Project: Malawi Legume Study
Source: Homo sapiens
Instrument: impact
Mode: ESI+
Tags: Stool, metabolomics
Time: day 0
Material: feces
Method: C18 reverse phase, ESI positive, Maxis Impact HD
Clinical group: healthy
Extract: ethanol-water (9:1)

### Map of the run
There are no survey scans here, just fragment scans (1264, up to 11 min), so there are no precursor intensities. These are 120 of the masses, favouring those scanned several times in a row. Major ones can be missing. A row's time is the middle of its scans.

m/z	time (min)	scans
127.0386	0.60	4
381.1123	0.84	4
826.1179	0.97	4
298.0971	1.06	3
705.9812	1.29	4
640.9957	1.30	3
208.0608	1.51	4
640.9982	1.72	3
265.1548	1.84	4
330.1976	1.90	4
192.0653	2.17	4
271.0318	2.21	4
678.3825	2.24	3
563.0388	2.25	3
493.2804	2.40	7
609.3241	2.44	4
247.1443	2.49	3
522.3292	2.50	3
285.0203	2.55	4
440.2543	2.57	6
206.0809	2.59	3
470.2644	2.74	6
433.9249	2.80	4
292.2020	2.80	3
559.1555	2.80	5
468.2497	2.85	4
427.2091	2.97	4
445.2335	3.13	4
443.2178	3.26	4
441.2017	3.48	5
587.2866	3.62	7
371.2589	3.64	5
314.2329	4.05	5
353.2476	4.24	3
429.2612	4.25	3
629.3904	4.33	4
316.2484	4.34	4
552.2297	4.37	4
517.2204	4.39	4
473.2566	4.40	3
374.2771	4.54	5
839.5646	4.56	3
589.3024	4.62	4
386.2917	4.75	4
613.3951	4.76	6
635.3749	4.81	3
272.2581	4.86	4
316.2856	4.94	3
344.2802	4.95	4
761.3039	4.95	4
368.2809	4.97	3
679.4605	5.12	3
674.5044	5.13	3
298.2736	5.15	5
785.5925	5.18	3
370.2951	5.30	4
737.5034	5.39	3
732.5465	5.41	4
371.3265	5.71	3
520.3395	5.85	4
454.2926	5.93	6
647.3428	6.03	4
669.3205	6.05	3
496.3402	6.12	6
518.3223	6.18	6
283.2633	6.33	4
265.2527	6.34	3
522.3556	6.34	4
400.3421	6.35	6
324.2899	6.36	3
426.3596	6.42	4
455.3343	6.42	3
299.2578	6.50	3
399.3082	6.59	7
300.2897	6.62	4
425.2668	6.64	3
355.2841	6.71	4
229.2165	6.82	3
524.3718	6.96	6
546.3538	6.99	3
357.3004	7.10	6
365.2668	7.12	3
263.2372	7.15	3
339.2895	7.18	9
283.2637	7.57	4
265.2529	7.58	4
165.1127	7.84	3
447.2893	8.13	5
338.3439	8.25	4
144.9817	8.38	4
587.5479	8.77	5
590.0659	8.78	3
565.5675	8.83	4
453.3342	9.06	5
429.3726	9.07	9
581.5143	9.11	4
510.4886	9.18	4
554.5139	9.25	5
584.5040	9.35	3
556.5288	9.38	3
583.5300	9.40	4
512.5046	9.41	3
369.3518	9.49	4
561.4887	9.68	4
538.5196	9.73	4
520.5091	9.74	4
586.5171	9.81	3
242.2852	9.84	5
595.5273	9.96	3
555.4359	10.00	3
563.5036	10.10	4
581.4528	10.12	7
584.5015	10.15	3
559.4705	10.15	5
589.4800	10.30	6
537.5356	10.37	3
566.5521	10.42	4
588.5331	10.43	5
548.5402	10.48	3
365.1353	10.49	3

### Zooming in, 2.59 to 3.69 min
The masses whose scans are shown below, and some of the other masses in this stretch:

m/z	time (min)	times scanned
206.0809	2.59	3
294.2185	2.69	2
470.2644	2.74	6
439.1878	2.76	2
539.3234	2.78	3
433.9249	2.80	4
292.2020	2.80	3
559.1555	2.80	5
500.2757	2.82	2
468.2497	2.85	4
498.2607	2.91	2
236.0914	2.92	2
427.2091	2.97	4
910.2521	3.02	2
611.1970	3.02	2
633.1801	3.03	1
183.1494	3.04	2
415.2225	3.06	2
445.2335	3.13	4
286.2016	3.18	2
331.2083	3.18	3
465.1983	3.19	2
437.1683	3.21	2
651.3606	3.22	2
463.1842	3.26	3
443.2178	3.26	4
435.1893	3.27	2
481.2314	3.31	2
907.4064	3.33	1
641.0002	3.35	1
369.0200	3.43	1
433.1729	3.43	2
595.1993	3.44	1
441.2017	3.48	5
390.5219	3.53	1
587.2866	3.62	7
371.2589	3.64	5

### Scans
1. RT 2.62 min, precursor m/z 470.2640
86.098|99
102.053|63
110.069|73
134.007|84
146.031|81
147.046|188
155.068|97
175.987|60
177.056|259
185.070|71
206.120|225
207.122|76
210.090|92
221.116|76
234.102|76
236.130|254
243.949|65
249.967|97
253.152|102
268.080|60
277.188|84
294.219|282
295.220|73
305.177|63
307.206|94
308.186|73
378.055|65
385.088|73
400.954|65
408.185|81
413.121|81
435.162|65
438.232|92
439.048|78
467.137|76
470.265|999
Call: Best ion formula, uncertain: C26H36N3O5+. A better scan would help confirm this.

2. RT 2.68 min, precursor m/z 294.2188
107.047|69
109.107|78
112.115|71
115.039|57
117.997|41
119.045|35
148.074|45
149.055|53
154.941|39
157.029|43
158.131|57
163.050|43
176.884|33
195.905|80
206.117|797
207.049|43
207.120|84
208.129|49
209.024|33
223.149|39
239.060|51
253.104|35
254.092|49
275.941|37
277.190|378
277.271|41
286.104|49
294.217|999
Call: C16H28N3O2+; most likely C16H27N3O2 as [M+H]+. No structure assigned. A better scan would help confirm this. (p = 0.73).
Assigned peaks: 206.117: C12H16NO2+ loss of C4H12N2; 277.190: C16H25N2O2+ loss of NH3; 294.217: precursor

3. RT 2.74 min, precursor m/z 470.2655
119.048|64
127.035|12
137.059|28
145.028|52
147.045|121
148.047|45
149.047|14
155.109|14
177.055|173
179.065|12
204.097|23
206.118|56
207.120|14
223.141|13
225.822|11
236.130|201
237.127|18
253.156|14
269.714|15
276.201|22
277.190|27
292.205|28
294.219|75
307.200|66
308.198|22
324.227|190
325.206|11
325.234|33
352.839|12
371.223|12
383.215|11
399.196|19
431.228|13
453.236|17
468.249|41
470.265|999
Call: C26H36N3O5+; most likely C26H35N3O5 as [M+H]+. No structure assigned. (p = 0.96). Class: Cinnamic acids and derivatives.
Assigned peaks: 119.048: C6H5N3+•; 145.028: C9H5O2+; 147.045: C9H7O2+; 177.055: C10H9O3+; 204.097: C7H14N3O4+; 206.118: C12H16NO2+; 236.130: C16H16N2+•; 237.127: C17H17O+; 253.156: C13H21N2O3+; 277.190: C16H25N2O2+; 292.205: C21H26N+; 307.200: C17H27N2O3+; 324.227: C17H30N3O3+; 325.234: C17H31N3O3+•; 371.223: C23H31O4+ loss of C3H5N3O; 453.236: C26H33N2O5+ loss of NH3; 470.265: precursor

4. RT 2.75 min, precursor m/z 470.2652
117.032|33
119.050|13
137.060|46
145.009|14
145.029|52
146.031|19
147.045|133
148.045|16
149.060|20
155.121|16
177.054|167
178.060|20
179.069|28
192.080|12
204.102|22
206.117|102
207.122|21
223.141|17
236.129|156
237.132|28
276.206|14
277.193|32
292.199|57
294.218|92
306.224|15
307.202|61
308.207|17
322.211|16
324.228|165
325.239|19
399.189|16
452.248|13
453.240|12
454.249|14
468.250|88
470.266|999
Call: C26H36N3O5+; most likely C26H35N3O5 as [M+H]+. No structure assigned. (p = 0.96).
Assigned peaks: 137.060: C8H9O2+; 145.029: C9H5O2+; 149.060: C9H9O2+; 177.054: C10H9O3+; 179.069: C8H9N3O2+•; 192.080: C14H10N+; 204.102: C12H14NO2+; 206.117: C12H16NO2+; 236.129: C16H16N2+•; 276.206: C16H26N3O+; 294.218: C16H28N3O2+; 307.202: C17H27N2O3+; 322.211: C17H28N3O3+; 324.228: C17H30N3O3+; 325.239: C22H31NO+•; 399.189: C22H27N2O5+ loss of C4H9N; 453.240: C26H33N2O5+ loss of NH3; 470.266: precursor

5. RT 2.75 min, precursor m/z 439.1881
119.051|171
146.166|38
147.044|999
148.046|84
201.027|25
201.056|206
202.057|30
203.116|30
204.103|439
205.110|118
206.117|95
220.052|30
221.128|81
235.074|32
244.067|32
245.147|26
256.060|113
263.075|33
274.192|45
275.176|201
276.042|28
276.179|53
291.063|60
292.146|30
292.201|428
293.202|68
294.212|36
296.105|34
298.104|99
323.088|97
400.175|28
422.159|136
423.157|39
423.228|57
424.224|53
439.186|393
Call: Best ion formula, uncertain: C24H27N2O6+. A better scan would help confirm this. (p = 0.73).
Assigned peaks: 147.044: C9H7O2+; 205.110: C12H15NO2+•; 206.117: C12H16NO2+; 221.128: C12H17N2O2+; 256.060: C14H10NO4+; 275.176: C16H23N2O2+; 422.159: C24H24NO6+ loss of NH3; 439.186: precursor

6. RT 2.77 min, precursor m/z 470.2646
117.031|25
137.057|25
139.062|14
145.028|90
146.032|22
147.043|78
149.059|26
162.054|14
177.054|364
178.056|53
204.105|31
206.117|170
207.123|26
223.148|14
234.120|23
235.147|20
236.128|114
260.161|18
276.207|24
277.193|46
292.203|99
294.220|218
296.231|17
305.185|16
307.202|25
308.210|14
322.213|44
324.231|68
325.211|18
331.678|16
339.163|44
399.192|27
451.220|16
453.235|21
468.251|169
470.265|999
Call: C26H36N3O5+; most likely C26H35N3O5 as [M+H]+. No structure assigned. (p = 0.95).
Assigned peaks: 145.028: C9H5O2+; 147.043: C9H7O2+; 149.059: C9H9O2+; 177.054: C10H9O3+; 206.117: C12H16NO2+; 235.147: C18H19+; 236.128: C13H18NO3+; 276.207: C16H26N3O+; 294.220: C21H28N+; 296.231: C16H30N3O2+; 305.185: C17H25N2O3+; 307.202: C17H27N2O3+; 322.213: C17H28N3O3+; 324.231: C22H30NO+; 325.211: C17H29N2O4+; 339.163: C24H21NO+•; 399.192: C22H27N2O5+ loss of C4H9N; 470.265: precursor

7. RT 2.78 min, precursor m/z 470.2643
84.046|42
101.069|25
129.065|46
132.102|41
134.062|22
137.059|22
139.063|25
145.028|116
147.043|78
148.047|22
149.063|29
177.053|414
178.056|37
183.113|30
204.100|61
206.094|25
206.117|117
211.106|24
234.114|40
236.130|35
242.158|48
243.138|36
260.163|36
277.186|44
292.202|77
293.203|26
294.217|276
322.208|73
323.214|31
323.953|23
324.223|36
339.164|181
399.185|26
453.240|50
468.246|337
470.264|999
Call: C26H36N3O5+; most likely C26H35N3O5 as [M+H]+. No structure assigned. (p = 0.91).
Chance of each structure for C26H35N3O5 [M+H]+: COc1cc(C=CC(=O)NCCCCNCCCNC(=O)CCc2ccc(O)cc2)ccc1O (in silico) (0.04); COc1cc(C=CC(=O)NCCCNCCCCNC(=O)CCc2ccc(O)cc2)ccc1O (in silico) (0.03); COc1cc(C=CC(=O)N(CCCCNCCCN)C(=O)CCc2ccc(O)cc2)ccc1O (in silico) (0.03); none of these (0.90)
Assigned peaks: 129.065: C5H9N2O2+; 132.102: C6H14NO2+; 137.059: C8H9O2+; 145.028: C9H5O2+; 177.053: C8H7N3O2+•; 183.113: C9H15N2O2+; 206.117: C12H16NO2+; 211.106: C10H15N2O3+; 243.138: C16H19O2+; 260.163: C16H22NO2+; 292.202: C16H26N3O2+; 294.217: C16H28N3O2+; 453.240: C26H33N2O5+ loss of NH3; 470.264: precursor

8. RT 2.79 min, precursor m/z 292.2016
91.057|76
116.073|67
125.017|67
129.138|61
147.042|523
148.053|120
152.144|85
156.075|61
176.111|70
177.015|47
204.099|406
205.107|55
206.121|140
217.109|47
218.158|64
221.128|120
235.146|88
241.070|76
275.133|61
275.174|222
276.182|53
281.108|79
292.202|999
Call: C16H26N3O2+; most likely C16H25N3O2 as [M+H]+. No structure assigned.

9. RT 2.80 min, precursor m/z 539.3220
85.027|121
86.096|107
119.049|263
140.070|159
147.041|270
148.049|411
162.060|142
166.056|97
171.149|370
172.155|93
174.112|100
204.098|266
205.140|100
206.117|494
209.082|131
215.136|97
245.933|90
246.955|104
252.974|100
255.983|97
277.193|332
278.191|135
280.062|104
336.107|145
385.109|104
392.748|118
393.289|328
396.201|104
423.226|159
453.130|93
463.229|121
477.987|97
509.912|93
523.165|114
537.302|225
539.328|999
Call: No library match. No formula scored well. By mass alone: 174.112 C8H16NO3+, 171.149 C9H19N2O+, 86.096 C5H12N+.

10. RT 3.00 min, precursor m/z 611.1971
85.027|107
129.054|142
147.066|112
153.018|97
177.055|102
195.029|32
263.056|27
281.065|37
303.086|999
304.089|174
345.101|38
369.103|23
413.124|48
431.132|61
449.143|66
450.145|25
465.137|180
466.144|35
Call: Tentative: Hesperidin (C28H34O15, [M+H]+), COc1ccc(C2CC(=O)c3c(O)cc(OC4OC(COC5OC(C)C(O)C(O)C5O)C(O)C(O)C4O)cc3O2)cc1O, or a close isomer. The spectrum does not separate it from Neohesperidin (COc1ccc(C2CC(=O)c3c(O)cc(OC4OC(CO)C(O)C(O)C4OC4OC(C)C(O)C(O)C4O)cc3O2)cc1O).
Assigned peaks: 85.027: C4H5O2+; 129.054: C6H9O3+; 147.066: C6H11O4+; 153.018: C7H5O4+; 177.055: C10H9O3+; 195.029: C9H7O5+; 303.086: C16H15O6+; 345.101: C11H21O12+; 369.103: C13H21O12+; 413.124: C22H21O8+; 431.132: C22H23O9+; 449.143: C22H25O10+; 465.137: C22H25O11+

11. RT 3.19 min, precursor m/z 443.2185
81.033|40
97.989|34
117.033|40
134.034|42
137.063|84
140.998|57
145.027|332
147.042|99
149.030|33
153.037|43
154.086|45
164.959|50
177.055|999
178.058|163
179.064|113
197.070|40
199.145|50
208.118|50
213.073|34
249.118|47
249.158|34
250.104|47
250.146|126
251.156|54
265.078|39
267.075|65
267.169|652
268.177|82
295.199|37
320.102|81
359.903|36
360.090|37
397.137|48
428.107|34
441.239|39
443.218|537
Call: Composition C24H31N2O6+; not identified further. (p = 0.95). Class: Cinnamic acids and derivatives.
Assigned peaks: 81.033: C5H5O+; 117.033: C8H5O+; 154.086: C8H12NO2+; 177.055: C10H9O3+; 197.070: C12H9N2O+; 208.118: C8H18NO5+; 250.146: C17H18N2+•; 267.075: C15H11N2O3+; 267.169: C14H23N2O3+; 443.218: precursor

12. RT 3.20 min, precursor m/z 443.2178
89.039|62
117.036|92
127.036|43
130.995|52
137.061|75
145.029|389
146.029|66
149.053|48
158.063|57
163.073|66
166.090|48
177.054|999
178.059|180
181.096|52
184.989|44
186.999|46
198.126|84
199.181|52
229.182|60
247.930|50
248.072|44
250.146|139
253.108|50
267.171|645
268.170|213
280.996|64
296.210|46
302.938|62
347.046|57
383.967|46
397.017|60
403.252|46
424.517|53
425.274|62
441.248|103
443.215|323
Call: Composition C24H31N2O6+; not identified further. (p = 0.95).
Assigned peaks: 89.039: C7H5+; 177.054: C10H9O3+; 181.096: C9H13N2O2+; 186.999: C5H3N2O6+; 199.181: C11H23N2O+; 250.146: C17H18N2+•; 253.108: C13H17O5+; 267.171: C14H23N2O3+; 268.170: C18H22NO+; 443.215: precursor

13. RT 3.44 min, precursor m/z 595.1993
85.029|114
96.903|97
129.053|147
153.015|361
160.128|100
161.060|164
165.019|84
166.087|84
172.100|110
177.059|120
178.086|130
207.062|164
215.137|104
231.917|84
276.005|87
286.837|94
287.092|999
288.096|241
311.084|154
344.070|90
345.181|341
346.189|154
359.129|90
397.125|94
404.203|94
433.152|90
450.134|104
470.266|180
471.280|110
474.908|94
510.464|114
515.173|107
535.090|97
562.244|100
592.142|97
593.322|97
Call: Best ion formula, uncertain: C28H35O14+. Much of the strong signal is not assigned to this ion.

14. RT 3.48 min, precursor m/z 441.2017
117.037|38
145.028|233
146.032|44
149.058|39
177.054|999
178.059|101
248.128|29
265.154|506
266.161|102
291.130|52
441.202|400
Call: [M+H]+, C24H28N2O6, COc1cc(C=CC(=O)NCCCCNC(=O)C=Cc2ccc(O)c(OC)c2)ccc1O, Diferuloyl putrescine [level 2].
Assigned peaks: 145.028: C9H5O2+; 177.054: C10H9O3+ feruloyl acylium; 248.128: C14H18NO3+; 265.154: C14H21N2O3+; 266.161: C14H22N2O3+•; 441.202: precursor

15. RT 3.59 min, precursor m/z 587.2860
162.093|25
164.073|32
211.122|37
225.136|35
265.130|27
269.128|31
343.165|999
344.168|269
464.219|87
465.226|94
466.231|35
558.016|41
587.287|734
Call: C33H39N4O6+; most likely C33H38N4O6 as [M+H]+. No structure assigned. (p = 0.96). Class: Tetrapyrroles and derivatives.
Chance of each structure for C33H38N4O6 [M+H]+: C=CC1=C(C)C(Cc2[nH]c(C=C3N=C(CC4NC(=O)C(C)=C4C=C)C(C)=C3CCC(=O)O)c(CCC(=O)O)c2C)NC1=O (in silico) (0.13); none of these (0.87)
Assigned peaks: 343.165: C19H23N2O4+; 587.287: precursor

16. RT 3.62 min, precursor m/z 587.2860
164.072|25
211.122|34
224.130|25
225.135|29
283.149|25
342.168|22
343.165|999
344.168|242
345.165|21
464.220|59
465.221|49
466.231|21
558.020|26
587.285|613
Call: C33H39N4O6+; most likely C33H38N4O6 as [M+H]+. No structure assigned. (p = 0.97). Class: Tetrapyrroles and derivatives.
Chance of each structure for C33H38N4O6 [M+H]+: C=CC1=C(C)C(Cc2[nH]c(C=C3N=C(CC4NC(=O)C(C)=C4C=C)C(C)=C3CCC(=O)O)c(CCC(=O)O)c2C)NC1=O (in silico) (0.13); none of these (0.87)
Assigned peaks: 343.165: C19H23N2O4+; 464.220: C31H30NO3+; 587.285: precursor

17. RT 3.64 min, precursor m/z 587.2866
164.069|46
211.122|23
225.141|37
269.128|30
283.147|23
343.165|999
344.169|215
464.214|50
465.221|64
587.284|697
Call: C33H39N4O6+; most likely C33H38N4O6 as [M+H]+. No structure assigned. (p = 0.98). Class: Tetrapyrroles and derivatives.
Chance of each structure for C33H38N4O6 [M+H]+: C=CC1=C(C)C(Cc2[nH]c(C=C3N=C(CC4NC(=O)C(C)=C4C=C)C(C)=C3CCC(=O)O)c(CCC(=O)O)c2C)NC1=O (in silico) (0.13); none of these (0.87)
Assigned peaks: 343.165: C19H23N2O4+; 587.284: precursor

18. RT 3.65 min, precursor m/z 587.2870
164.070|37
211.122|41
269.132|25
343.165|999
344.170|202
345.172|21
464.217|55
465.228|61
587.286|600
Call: C33H39N4O6+; most likely C33H38N4O6 as [M+H]+. No structure assigned. (p = 0.98).
Chance of each structure for C33H38N4O6 [M+H]+: C=CC1=C(C)C(Cc2[nH]c(C=C3N=C(CC4NC(=O)C(C)=C4C=C)C(C)=C3CCC(=O)O)c(CCC(=O)O)c2C)NC1=O (in silico) (0.13); none of these (0.87)
Assigned peaks: 211.122: C14H15N2+; 343.165: C19H23N2O4+; 464.217: C26H30N3O5+; 587.286: precursor

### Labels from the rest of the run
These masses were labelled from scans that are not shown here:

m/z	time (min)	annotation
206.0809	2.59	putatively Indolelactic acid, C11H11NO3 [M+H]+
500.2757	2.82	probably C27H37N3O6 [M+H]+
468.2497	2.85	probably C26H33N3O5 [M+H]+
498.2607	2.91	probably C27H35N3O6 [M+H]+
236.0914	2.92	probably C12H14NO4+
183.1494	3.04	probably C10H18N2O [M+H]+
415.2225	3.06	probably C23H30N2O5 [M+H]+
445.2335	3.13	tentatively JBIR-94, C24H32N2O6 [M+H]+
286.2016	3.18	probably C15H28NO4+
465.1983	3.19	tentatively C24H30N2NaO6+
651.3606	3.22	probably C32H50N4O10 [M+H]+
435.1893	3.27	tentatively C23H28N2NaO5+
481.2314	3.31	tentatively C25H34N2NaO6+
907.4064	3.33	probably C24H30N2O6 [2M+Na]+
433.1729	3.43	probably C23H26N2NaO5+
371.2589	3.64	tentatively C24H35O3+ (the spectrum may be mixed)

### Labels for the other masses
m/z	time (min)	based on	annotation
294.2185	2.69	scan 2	probably C16H27N3O2 [M+H]+
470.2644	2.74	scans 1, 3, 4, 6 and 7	probably C26H35N3O5 [M+H]+
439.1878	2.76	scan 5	tentatively C24H27N2O6+
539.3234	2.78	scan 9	no label
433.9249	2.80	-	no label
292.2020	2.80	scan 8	probably C16H25N3O2 [M+H]+
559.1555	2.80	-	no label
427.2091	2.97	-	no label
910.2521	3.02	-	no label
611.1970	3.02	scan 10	tentatively Hesperidin or an isomer, C28H34O15 [M+H]+
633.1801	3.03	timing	probably [M+Na]+ of the molecule that gives 611.1970 (tentatively Hesperidin or an isomer)
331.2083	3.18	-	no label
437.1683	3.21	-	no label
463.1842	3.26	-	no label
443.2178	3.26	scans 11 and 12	C24H31N2O6+
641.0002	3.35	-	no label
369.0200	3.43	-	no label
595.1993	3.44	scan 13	tentatively C28H35O14+ (the spectrum may be mixed)
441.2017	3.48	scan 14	putatively Diferuloyl putrescine, C24H28N2O6 [M+H]+
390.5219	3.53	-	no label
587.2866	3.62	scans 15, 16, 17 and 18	probably C33H38N4O6 [M+H]+

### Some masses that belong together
- At 3.02 min, 2 masses probably come from one molecule, tentatively Hesperidin or an isomer (C28H34O15): 611.1970 [M+H]+ and 633.1801 [M+Na]+.